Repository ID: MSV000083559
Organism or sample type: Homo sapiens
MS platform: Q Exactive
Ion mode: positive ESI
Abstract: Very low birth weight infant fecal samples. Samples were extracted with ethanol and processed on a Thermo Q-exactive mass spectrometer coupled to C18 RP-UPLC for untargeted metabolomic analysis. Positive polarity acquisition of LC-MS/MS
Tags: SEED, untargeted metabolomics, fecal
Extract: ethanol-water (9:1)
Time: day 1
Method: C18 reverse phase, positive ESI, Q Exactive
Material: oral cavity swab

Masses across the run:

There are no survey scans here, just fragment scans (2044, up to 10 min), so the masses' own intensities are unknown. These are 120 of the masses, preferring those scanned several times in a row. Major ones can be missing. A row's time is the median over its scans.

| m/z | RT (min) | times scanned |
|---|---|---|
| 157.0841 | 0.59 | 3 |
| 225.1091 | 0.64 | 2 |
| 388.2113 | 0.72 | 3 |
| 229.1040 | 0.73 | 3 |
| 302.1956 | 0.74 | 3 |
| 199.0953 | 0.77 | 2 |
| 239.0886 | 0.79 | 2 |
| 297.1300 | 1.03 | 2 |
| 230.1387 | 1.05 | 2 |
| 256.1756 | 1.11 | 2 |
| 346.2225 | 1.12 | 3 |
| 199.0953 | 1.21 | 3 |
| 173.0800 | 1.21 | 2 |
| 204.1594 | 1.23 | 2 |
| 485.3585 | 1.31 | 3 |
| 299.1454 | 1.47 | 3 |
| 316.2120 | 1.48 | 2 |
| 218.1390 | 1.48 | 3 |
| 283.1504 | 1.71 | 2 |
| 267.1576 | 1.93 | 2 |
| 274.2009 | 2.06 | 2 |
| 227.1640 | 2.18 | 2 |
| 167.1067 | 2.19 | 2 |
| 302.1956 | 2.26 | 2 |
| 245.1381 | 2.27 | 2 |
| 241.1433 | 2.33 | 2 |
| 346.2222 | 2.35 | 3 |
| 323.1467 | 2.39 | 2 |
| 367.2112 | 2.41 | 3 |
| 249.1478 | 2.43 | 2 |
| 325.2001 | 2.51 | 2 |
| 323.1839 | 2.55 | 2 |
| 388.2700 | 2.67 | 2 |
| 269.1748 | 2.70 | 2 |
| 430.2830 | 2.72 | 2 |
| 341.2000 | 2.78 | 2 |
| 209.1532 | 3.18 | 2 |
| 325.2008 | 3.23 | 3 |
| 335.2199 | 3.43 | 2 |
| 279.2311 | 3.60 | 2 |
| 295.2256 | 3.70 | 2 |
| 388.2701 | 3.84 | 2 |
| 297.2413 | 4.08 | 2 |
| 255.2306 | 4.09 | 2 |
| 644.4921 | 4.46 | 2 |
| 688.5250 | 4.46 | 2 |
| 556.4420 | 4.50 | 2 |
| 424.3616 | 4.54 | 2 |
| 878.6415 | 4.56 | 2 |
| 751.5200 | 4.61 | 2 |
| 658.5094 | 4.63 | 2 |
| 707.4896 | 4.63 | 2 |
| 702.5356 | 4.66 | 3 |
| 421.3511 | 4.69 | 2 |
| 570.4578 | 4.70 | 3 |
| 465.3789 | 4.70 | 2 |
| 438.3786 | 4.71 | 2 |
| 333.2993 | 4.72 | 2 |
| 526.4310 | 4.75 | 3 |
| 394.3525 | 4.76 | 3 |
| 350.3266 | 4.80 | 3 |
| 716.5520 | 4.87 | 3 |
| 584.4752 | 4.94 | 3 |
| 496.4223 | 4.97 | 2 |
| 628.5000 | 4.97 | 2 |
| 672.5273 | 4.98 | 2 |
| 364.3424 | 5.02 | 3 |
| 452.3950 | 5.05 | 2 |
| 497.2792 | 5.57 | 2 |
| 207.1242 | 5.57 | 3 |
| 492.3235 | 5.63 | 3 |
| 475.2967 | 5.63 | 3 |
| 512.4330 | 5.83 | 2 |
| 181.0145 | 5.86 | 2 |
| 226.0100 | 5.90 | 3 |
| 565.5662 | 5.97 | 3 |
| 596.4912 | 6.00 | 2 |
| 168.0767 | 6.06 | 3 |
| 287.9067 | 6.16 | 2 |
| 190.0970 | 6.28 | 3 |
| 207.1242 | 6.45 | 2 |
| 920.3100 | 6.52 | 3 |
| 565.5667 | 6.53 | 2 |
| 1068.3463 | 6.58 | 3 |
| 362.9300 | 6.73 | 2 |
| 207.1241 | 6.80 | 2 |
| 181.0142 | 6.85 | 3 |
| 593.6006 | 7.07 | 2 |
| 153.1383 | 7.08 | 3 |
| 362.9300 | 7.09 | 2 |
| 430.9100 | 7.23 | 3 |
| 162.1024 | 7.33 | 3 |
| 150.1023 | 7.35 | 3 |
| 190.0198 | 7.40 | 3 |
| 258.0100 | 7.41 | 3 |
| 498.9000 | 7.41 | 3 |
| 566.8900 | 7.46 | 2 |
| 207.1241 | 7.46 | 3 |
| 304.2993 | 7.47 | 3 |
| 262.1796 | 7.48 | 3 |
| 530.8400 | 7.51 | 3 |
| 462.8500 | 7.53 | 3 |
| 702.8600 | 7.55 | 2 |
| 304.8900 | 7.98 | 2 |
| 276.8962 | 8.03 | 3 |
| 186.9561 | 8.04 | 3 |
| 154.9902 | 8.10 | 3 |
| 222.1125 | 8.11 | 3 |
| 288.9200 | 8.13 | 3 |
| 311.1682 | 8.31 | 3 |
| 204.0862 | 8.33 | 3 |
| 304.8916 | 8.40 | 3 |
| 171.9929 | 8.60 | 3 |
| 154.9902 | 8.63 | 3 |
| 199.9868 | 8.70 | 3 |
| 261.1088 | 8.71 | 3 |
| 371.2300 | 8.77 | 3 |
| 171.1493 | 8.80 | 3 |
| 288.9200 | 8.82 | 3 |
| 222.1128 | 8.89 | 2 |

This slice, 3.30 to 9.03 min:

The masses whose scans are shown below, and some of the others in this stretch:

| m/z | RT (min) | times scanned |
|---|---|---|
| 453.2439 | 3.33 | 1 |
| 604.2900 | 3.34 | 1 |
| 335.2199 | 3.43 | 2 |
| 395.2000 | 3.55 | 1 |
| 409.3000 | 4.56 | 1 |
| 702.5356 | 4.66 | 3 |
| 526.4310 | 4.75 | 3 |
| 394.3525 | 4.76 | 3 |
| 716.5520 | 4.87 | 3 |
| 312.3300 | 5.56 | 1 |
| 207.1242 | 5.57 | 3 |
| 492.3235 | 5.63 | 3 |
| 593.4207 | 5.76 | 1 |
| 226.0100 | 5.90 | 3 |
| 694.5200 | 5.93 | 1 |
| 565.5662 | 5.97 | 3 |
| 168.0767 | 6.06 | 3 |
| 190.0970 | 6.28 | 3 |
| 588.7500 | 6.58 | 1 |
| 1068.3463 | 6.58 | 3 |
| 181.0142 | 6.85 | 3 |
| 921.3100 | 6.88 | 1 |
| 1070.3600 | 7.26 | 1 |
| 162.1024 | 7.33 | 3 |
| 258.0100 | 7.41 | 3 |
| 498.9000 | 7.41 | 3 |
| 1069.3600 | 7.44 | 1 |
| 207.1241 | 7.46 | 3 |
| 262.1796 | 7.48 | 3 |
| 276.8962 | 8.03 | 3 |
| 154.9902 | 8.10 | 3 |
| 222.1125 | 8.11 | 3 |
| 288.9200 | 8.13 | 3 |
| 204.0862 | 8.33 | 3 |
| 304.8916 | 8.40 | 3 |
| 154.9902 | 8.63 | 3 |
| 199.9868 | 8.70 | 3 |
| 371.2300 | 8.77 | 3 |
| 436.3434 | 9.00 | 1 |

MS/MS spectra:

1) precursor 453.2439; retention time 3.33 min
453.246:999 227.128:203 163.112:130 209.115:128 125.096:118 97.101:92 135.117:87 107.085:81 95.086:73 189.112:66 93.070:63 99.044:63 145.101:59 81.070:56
Best ion formula, uncertain: C22H38NaO8+. This ion alone may not settle the call.
Peak assignments:
81.070: C6H9+
93.070: C7H9+
95.086: C7H11+
97.101: C7H13+
99.044: C5H7O2+
107.085: C8H11+
125.096: C8H13O+
135.117: C10H15+
145.101: C11H13+
163.112: C11H15O+
189.112: C9H17O4+
209.115: C10H18NaO3+
227.128: C12H19O4+
453.246: precursor

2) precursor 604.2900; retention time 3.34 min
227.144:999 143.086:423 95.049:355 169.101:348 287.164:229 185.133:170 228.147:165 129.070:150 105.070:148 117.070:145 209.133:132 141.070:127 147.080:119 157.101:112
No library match. Ranked ion formulas (unconfirmed): C35H42NO8+, score 0.15. By mass alone: 169.101 C13H13+, 157.101 C12H13+, 143.086 C11H11+, 141.070 C11H9+, 129.070 C10H9+, 117.070 C9H9+, 105.070 C8H9+.

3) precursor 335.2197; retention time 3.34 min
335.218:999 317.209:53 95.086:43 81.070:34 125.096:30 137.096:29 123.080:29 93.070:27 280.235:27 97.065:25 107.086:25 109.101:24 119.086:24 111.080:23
Best ion formula, uncertain: C18H32NaO4+.
Peak assignments:
81.070: C6H9+
93.070: C7H9+
95.086: C7H11+
97.065: C6H9O+
107.086: C8H11+
109.101: C8H13+
111.080: C7H11O+
119.086: C9H11+
123.080: C8H11O+
125.096: C8H13O+
137.096: C9H13O+ loss of C9H19NaO3
317.209: C18H30NaO3+ loss of H2O
335.218: precursor

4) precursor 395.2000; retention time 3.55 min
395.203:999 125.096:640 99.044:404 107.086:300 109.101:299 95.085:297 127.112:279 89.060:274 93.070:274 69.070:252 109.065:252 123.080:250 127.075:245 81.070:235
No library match. Ranked ion formulas (unconfirmed): C20H31N2O4S+, score 0.23. By mass alone: 109.101 C8H13+, 107.086 C8H11+, 95.085 C7H11+, 93.070 C7H9+, 89.060 C4H9O2+, 81.070 C6H9+, 69.070 C5H9+.

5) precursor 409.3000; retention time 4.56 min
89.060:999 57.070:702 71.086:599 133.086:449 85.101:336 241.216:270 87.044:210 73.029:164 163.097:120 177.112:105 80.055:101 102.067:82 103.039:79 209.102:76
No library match. No confident formula. By mass alone: 103.039 C4H7O3+, 89.060 C4H9O2+, 87.044 C4H7O2+, 85.101 C6H13+, 73.029 C3H5O2+, 71.086 C5H11+, 57.070 C4H9+.

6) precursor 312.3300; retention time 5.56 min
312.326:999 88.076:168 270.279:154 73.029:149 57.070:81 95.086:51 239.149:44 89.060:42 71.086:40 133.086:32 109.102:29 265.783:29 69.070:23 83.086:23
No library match. No confident formula. By mass alone: 109.102 C8H13+, 95.086 C7H11+, 89.060 C4H9O2+, 88.076 C4H10NO+, 83.086 C6H11+, 73.029 C3H5O2+, 71.086 C5H11+, 69.070 C5H9+, 57.070 C4H9+.

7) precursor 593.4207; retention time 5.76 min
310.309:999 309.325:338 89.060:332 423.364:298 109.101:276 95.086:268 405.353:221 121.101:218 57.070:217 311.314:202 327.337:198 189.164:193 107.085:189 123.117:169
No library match. No confident formula. By mass alone: 123.117 C9H15+, 121.101 C9H13+, 109.101 C8H13+, 107.085 C8H11+, 95.086 C7H11+, 89.060 C4H9O2+, 57.070 C4H9+.

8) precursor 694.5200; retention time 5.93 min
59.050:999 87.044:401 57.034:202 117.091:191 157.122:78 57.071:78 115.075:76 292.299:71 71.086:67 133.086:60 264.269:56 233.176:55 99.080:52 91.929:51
Probably HexCer 32:1;O2, C38H73NO8, as [M+Na]+. This ion alone may not settle the call.
Peak assignments:
57.034: C3H5O+
57.071: C4H9+
59.050: C3H7O+
71.086: C5H11+
87.044: C4H7O2+
99.080: C6H11O+
115.075: C6H11O2+
117.091: C6H13O2+
157.122: C9H17O2+
233.176: C12H25O4+
264.269: C18H34N+

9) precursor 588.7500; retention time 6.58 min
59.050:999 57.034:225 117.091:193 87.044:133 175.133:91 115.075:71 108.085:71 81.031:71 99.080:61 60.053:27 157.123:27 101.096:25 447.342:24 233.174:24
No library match. No confident formula. By mass alone: 87.044 C4H7O2+, 59.050 C3H7O+, 57.034 C3H5O+.

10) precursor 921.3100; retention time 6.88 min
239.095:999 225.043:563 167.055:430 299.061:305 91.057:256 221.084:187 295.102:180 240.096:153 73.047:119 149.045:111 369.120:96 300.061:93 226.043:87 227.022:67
Likely siloxane background ion.

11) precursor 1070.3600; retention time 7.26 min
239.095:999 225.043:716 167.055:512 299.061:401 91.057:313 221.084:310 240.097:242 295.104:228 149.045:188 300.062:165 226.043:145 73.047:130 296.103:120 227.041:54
Likely siloxane background ion.

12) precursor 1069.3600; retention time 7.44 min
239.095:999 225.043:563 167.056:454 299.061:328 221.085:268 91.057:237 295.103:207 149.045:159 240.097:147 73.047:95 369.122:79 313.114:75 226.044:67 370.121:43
Likely siloxane background ion.

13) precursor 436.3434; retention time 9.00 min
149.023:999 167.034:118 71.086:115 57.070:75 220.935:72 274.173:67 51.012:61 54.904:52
Likely formula C26H42O4 ([M+NH4]+, ion C26H46NO4+).
Peak assignments:
57.070: C4H9+
71.086: C5H11+
149.023: C8H5O3+
167.034: C8H7O4+
Structure candidates for C26H42O4 [M+NH4]+, most likely first:
Dinonyl phthalate, CCCCCCCCCOC(=O)c1ccccc1C(=O)OCCCCCCCCC 0.11
Octyl decyl phthalate, CCCCCCCCCCOC(=O)c1ccccc1C(=O)OCCCCCCCC 0.05
1-O-heptyl 2-O-undecyl benzene-1,2-dicarboxylate, CCCCCCCCCCCOC(=O)c1ccccc1C(=O)OCCCCCCC 0.04
bis(2-ethylheptyl) benzene-1,2-dicarboxylate, CCCCCC(CC)COC(=O)c1ccccc1C(=O)OCC(CC)CCCCC 0.03
not listed 0.77

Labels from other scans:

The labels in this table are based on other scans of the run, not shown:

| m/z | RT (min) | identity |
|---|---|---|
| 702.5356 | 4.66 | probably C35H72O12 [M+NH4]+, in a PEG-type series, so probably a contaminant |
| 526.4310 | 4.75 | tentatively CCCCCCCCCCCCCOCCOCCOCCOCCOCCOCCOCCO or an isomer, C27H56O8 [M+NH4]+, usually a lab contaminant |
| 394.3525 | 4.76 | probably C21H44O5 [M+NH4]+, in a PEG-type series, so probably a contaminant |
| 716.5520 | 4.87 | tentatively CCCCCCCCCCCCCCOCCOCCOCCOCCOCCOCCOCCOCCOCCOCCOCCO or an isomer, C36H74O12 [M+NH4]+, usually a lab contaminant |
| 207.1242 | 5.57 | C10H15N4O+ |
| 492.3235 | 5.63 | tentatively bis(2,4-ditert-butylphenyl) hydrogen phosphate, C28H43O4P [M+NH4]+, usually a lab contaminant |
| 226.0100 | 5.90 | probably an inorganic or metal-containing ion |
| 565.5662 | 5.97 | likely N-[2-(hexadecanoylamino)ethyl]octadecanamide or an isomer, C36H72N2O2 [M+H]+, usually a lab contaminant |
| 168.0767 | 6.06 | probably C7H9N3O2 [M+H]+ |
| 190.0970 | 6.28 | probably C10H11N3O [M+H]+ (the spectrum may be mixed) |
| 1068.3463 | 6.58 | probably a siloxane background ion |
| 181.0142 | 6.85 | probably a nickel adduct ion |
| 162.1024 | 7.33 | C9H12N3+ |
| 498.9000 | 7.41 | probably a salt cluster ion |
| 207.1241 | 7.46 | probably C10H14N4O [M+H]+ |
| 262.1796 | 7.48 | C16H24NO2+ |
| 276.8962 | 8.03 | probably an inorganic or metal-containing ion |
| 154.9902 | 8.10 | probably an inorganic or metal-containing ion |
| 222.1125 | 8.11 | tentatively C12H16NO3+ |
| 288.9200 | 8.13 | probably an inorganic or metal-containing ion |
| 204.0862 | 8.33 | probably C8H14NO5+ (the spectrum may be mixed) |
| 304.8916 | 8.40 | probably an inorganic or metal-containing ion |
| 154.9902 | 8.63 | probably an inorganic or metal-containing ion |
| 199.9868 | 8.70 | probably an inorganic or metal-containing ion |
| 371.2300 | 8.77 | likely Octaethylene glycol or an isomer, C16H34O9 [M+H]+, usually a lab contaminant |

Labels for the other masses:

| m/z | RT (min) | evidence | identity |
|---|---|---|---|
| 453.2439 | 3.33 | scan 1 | tentatively C22H38NaO8+ |
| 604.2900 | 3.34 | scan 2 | unlabelled |
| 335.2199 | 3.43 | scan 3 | tentatively C18H32NaO4+ |
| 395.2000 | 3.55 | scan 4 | unlabelled |
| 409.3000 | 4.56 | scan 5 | unlabelled |
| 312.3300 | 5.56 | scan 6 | unlabelled |
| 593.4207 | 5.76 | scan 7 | unlabelled |
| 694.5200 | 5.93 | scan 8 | likely HexCer 32:1;O2, C38H73NO8 [M+Na]+ |
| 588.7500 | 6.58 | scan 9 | unlabelled |
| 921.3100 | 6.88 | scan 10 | probably a siloxane background ion |
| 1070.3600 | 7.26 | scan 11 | probably a siloxane background ion |
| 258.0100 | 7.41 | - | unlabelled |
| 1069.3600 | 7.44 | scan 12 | probably a siloxane background ion |
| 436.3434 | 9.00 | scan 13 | probably C26H42O4 [M+NH4]+ |